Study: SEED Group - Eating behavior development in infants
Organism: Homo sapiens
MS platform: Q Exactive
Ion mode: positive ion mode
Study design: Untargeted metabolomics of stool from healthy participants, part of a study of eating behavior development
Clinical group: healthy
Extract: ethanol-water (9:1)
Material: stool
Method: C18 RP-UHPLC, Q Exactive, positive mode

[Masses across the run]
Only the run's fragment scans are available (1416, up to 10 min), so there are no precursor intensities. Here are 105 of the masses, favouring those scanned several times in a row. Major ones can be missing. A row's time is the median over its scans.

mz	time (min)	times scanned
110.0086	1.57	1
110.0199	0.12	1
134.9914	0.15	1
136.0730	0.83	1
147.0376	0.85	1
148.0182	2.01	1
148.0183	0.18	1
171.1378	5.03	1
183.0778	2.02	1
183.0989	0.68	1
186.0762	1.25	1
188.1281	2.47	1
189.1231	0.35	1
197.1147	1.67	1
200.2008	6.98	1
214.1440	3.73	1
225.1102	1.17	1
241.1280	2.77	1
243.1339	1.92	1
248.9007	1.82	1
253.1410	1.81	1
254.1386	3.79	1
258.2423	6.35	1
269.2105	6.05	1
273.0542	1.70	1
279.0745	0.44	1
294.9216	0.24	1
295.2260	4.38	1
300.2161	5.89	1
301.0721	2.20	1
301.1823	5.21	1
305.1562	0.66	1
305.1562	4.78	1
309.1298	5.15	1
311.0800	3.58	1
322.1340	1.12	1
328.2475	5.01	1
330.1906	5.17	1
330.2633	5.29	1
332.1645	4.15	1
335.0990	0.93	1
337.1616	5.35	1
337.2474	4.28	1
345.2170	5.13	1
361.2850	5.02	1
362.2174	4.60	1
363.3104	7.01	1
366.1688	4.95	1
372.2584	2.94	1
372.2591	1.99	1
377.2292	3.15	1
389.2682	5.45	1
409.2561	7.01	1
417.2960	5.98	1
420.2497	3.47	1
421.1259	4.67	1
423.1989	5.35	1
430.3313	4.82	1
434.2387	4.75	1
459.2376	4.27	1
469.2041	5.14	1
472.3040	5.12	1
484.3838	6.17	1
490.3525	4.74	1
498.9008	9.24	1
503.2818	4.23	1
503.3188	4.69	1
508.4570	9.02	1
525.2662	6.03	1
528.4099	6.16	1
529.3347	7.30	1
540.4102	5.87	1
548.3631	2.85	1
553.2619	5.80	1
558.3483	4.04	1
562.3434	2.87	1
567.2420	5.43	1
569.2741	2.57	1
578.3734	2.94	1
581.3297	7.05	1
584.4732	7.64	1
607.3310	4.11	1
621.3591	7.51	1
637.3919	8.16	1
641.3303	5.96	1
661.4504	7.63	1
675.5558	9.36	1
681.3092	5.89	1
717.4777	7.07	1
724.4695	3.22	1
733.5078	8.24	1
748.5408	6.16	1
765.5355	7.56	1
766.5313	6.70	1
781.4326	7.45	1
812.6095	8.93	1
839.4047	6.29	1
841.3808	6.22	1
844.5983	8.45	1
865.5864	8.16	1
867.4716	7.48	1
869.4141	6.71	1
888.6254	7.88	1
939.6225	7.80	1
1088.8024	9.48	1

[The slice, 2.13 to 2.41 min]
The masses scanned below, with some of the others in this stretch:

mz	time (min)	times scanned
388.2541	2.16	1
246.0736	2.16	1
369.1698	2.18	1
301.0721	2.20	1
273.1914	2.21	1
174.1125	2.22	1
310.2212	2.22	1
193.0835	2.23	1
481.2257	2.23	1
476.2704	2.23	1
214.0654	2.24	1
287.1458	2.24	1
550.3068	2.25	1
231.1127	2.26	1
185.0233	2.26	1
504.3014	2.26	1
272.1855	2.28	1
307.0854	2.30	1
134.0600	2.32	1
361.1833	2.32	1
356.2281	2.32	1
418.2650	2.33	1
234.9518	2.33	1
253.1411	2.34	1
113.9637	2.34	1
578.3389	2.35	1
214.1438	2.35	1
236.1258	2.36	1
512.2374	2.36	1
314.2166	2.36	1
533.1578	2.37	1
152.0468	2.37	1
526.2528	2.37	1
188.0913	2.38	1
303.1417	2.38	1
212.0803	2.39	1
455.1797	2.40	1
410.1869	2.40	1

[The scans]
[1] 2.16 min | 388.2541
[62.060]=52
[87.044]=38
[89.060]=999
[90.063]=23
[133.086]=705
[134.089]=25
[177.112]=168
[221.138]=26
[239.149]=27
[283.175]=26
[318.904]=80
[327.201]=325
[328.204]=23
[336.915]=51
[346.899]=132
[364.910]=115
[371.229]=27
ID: Likely Octaethylene glycol, OCCOCCOCCOCCOCCOCCOCCOCCO (C16H34O9, [M+NH4]+). Likely class: Organooxygen compounds.
Chance of each structure for C16H34O9 [M+NH4]+: Octaethylene glycol, OCCOCCOCCOCCOCCOCCOCCOCCO: 0.87; other: 0.13
Assigned peaks: m/z 327.201 C14H31O8+ (piece *OCCOCCOCCOCCOCCOCCOCCO); m/z 177.112 C8H17O4+ (piece *CCOCCOCCOCCO); m/z 89.060 C4H9O2+ (piece *CCOCCO)

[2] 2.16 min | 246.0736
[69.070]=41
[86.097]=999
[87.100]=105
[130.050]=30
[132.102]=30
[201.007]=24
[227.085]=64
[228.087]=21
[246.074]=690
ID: Composition C11H13NNaO4+; not identified further. Another ion of the same compound would help confirm this.

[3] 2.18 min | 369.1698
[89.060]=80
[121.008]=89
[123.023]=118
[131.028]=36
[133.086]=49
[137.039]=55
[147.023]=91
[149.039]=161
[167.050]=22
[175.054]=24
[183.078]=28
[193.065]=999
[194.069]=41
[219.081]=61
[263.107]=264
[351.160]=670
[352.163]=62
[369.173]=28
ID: Mass differences fit H2O to 351.160. Fragments with one fitting formula: 89.060 C4H9O2+.

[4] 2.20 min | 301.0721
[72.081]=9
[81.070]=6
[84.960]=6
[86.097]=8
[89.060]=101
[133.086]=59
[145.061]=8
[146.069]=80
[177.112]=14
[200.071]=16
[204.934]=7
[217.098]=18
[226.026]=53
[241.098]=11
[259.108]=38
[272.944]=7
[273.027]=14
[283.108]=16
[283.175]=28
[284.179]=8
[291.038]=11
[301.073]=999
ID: Likely Sulfisomidine, Cc1cc(NS(=O)(=O)c2ccc(N)cc2)nc(C)n1 (C12H14N4O2S, [M+Na]+).

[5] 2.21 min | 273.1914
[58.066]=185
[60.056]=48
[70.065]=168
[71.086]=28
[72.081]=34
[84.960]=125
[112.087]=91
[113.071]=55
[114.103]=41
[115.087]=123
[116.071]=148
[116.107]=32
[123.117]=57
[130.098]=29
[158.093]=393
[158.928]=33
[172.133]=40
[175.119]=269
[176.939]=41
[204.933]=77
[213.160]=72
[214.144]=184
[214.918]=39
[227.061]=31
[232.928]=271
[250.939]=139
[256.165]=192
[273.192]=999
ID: [M+H]+ of C12H24N4O3; a weak lead is Arg-C6:0, CCCCCC(=O)NC(CCCNC(=N)N)C(=O)O or something close to it. The candidate was generated in silico. Likely class: Carboxylic acids and derivatives.
Assigned peaks: m/z 273.192 precursor; m/z 256.165 C12H22N3O3+ (loss of NH3); m/z 214.144 C11H20NO3+ (loss of CH5N3); m/z 213.160 C11H21N2O2+ (loss of CH4N2O); m/z 175.119 C6H15N4O2+ (loss of C6H10O); m/z 172.133 C9H18NO2+; m/z 158.093 C6H12N3O2+; m/z 130.098 C5H12N3O+; m/z 123.117 C9H15+; m/z 116.107 C6H14NO+; m/z 116.071 C5H10NO2+; m/z 115.087 C5H11N2O+; m/z 114.103 C5H12N3+; m/z 113.071 C5H9N2O+; m/z 112.087 C5H10N3+; m/z 72.081 C4H10N+; m/z 71.086 C5H11+; m/z 70.065 C4H8N+; m/z 58.066 C3H8N+

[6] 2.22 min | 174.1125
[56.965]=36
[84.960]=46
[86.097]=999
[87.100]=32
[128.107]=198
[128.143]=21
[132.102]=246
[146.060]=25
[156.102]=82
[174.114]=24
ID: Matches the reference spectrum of N-acetyl-l-leucine. Formula C8H15NO3, ion [M+H]+, structure N(C(C)=O)C(CC(C)C)C(=O)O. The isomer N-Acetyl-D-allo-isoleucine (CCC(C)C(N=C(C)O)C(=O)O) fits about as well. Belongs to Organic acids and derivatives / Carboxylic acids and derivatives.
Assigned peaks: m/z 174.114 precursor; m/z 156.102 C8H14NO2+ (loss of H2O); m/z 132.102 C6H14NO2+ (loss of C2H2O); m/z 128.107 C7H14NO+ (loss of CH2O2); m/z 86.097 C5H12N+ (loss of C3H4O3)

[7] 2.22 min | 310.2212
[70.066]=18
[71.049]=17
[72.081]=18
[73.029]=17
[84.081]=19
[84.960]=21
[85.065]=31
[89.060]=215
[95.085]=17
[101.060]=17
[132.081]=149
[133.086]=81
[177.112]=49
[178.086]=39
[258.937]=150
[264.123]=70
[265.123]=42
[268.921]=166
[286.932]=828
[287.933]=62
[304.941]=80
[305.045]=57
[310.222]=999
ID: Tentative composition C14H32NO6+. This scan alone may not settle the call.

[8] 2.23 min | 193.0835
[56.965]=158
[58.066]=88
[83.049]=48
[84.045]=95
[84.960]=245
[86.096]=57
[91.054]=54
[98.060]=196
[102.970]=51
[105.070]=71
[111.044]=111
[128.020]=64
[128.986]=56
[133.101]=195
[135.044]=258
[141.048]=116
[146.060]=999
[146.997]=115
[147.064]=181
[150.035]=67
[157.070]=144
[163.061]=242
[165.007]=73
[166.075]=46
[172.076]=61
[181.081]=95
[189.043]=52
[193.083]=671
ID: Composition C9H14NaO3+; not identified further. Another ion of the same compound would help confirm this. Some main peaks are unassigned, so the spectrum may be mixed.

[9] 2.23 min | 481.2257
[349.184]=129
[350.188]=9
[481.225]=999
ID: C20H34N4NaO8+; most likely C20H34N4O8 as [M+Na]+. No structure assigned. Another ion of the same compound would help confirm this.

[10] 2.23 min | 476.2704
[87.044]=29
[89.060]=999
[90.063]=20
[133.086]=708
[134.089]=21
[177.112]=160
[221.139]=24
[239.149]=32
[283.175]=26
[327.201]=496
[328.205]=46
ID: Elutes with scan 9, and the two masses fit one molecule, C20H34N4O8, as [M+Na]+ there and [M+NH4]+ here. Going by this scan only: C19H42NO12+; most likely C19H38O12 as [M+NH4]+. No structure assigned.
Chance of each structure for C19H38O12 [M+NH4]+: OCCOCCOCCOCCOCCOCCOCCOC1OCC(O)C(O)C1O (in silico): 0.14; OCCOCCOCCOCCOCCOCCOCCOC1OC(CO)C(O)C1O (in silico): 0.03; other: 0.83
Assigned peaks: m/z 327.201 C14H31O8+; m/z 177.112 C8H17O4+; m/z 89.060 C4H9O2+

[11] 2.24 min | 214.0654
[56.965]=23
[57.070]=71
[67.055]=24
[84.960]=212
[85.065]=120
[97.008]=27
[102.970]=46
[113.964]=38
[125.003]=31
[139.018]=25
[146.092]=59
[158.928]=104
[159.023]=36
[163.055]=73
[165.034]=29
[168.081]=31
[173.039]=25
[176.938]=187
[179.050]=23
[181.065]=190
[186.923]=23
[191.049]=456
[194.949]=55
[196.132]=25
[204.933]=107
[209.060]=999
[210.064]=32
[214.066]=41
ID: Reads as calcium adduct ion (CaC10H12N3+).

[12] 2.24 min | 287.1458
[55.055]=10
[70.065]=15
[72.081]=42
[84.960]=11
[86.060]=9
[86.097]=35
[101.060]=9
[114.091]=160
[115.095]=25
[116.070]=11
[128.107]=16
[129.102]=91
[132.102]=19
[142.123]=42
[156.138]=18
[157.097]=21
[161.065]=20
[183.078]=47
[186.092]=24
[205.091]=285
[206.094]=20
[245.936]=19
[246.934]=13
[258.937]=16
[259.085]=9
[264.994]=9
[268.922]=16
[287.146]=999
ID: Fragments with one fitting formula: 86.097 C5H12N+, 72.081 C4H10N+, 70.065 C4H8N+.

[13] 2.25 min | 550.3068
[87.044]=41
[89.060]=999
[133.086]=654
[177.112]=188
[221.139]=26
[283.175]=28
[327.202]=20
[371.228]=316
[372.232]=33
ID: C22H48NO14+; most likely C22H44O14 as [M+NH4]+. No structure assigned. Likely class: Organooxygen compounds.
Chance of each structure for C22H44O14 [M+NH4]+: OCCOCCOCCOCCOCCOCCOCCOCCOC1OC(CO)C(O)C(O)C1O (in silico): 0.20; other: 0.80
Assigned peaks: m/z 371.228 C16H35O9+; m/z 177.112 C8H17O4+; m/z 89.060 C4H9O2+; m/z 87.044 C4H7O2+

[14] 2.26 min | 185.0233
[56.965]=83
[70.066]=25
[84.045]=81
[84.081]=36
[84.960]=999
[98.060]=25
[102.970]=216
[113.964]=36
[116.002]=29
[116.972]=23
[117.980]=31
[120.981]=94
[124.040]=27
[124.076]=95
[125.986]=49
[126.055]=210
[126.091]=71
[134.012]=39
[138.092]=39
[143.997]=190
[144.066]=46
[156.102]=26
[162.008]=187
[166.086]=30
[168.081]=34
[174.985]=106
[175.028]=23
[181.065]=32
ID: Reads as calcium adduct ion (CaC5H9N2O3+).

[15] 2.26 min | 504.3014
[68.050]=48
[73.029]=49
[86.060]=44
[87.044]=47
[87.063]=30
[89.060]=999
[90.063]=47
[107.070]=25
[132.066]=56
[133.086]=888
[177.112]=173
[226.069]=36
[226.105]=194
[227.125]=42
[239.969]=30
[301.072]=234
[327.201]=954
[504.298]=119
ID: C21H46NO12+; most likely C21H42O12 as [M+NH4]+. No structure assigned. Likely class: Organooxygen compounds.
Assigned peaks: m/z 504.298 precursor; m/z 327.201 C14H31O8+; m/z 177.112 C8H17O4+; m/z 89.060 C4H9O2+; m/z 87.044 C4H7O2+; m/z 73.029 C3H5O2+

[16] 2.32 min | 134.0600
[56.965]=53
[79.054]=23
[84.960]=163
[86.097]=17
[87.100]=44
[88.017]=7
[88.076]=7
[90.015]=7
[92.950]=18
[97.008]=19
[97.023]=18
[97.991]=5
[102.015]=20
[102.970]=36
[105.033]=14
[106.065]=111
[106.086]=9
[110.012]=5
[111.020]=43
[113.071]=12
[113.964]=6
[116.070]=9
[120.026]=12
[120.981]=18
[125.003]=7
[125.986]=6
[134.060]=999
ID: Composition C8H8NO+; not identified further.

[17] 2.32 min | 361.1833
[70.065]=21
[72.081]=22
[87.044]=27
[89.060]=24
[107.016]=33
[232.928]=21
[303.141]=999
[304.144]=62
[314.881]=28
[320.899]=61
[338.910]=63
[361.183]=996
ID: C15H30NaO8+; most likely C15H30O8 as [M+Na]+. No structure assigned. Another ion of the same compound would help confirm this.
Assigned peaks: m/z 361.183 precursor; m/z 303.141 C12H24NaO7+ (loss of C3H6O)

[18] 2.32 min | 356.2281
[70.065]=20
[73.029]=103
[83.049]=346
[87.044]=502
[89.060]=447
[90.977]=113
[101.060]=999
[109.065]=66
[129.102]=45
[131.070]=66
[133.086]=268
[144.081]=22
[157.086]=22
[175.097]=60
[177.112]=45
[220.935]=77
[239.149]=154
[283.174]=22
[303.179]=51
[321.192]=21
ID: Appears at about the same time as scan 17, and the two masses fit one molecule, C15H30O8, as [M+Na]+ there and [M+NH4]+ here. That would make the ion C15H34NO8+.
Assigned peaks: m/z 303.179 C15H27O6+ (loss of 2 H2O + NH3); m/z 239.149 C10H23O6+; m/z 177.112 C8H17O4+; m/z 175.097 C8H15O4+; m/z 131.070 C6H11O3+; m/z 109.065 C7H9O+; m/z 101.060 C5H9O2+; m/z 89.060 C4H9O2+; m/z 87.044 C4H7O2+; m/z 83.049 C5H7O+; m/z 73.029 C3H5O2+

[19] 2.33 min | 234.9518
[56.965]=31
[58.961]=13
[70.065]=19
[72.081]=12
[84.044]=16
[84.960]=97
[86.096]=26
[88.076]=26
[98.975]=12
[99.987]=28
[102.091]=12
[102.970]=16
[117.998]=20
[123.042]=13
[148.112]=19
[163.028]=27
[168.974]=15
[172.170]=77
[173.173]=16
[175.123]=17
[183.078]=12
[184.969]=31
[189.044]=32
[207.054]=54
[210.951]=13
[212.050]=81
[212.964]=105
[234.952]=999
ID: Unassigned.

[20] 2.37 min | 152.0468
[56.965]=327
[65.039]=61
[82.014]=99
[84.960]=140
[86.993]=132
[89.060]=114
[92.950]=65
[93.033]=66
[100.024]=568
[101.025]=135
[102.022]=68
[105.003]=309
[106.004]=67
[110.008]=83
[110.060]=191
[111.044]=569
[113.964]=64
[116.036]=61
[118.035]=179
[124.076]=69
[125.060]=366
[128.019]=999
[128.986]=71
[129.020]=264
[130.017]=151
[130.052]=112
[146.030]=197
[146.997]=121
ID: Fragments with one fitting formula: 111.044 C6H7O2+, 93.033 C6H5O+, 89.060 C4H9O2+.

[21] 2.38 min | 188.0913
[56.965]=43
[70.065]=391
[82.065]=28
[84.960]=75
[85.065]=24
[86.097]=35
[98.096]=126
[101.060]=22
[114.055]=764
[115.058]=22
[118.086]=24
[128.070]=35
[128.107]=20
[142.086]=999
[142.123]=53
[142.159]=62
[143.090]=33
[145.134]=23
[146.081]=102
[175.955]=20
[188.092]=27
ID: C8H14NO4+; most likely C8H13NO4 as [M+H]+. No structure assigned. Likely class: Carboxylic acids and derivatives.
Assigned peaks: m/z 188.092 precursor; m/z 146.081 C6H12NO3+ (loss of C2H2O); m/z 142.086 C7H12NO2+ (loss of CH2O2); m/z 114.055 C5H8NO2+ (loss of C3H6O2); m/z 98.096 C6H12N+ (loss of C2H2O4); m/z 70.065 C4H8N+

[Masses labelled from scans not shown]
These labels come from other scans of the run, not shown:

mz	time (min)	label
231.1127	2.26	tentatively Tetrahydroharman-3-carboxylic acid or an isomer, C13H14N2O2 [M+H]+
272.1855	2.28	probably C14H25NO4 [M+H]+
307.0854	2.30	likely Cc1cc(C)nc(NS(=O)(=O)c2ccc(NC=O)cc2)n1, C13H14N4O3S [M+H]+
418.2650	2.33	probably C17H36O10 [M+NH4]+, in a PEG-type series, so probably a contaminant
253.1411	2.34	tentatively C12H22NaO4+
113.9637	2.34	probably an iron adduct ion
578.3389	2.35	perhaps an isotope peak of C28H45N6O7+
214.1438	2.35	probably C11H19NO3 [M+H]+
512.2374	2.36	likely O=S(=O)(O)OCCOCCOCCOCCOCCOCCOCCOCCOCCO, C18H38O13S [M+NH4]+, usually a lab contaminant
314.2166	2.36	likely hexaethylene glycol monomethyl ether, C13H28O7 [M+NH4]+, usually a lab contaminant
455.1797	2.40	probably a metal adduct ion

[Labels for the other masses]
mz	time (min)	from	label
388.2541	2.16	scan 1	likely Octaethylene glycol, C16H34O9 [M+NH4]+, usually a lab contaminant
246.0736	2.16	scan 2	probably C11H13NNaO4+
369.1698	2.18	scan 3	unlabelled
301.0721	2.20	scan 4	likely Sulfisomidine, C12H14N4O2S [M+Na]+, often an added standard
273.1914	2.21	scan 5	tentatively Arg-C6:0 or an isomer, C12H24N4O3 [M+H]+
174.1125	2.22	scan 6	putatively N-acetyl-l-leucine or an isomer, C8H15NO3 [M+H]+
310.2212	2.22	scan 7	tentatively C14H32NO6+
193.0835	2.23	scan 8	probably C9H14NaO3+ (the spectrum may be mixed)
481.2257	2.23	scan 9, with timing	probably C20H34N4O8 [M+Na]+, though it may just be [M+Na]+ of the molecule that gives 476.2704 (C19H38O12)
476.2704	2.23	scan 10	probably C19H38O12 [M+NH4]+
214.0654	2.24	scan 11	probably a calcium adduct ion
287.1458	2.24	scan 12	unlabelled
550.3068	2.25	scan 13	probably C22H44O14 [M+NH4]+
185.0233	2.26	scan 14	probably a calcium adduct ion
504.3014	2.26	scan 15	probably C21H42O12 [M+NH4]+
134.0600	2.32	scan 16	probably C8H8NO+
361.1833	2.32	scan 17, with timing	probably [M+Na]+ of the molecule that gives 356.2281 (C15H30O8), in a PEG-type series, so probably a contaminant
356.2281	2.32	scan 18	probably C15H30O8 [M+NH4]+, in a PEG-type series, so probably a contaminant
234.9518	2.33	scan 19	unlabelled
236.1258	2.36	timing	probably [M+Na]+ of the molecule that gives 214.1438 (C11H19NO3)
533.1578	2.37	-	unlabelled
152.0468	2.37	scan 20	unlabelled
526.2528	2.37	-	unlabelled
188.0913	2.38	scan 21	probably C8H13NO4 [M+H]+
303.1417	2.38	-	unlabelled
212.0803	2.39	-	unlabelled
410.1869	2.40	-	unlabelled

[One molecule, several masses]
- At 2.32 min, 2 masses probably come from one molecule, C15H30O8, in a PEG-type series, so probably a contaminant: 356.2281 [M+NH4]+ and 361.1833 [M+Na]+.
- At 2.35 min, 2 masses probably come from one molecule, C11H19NO3: 214.1438 [M+H]+ and 236.1258 [M+Na]+.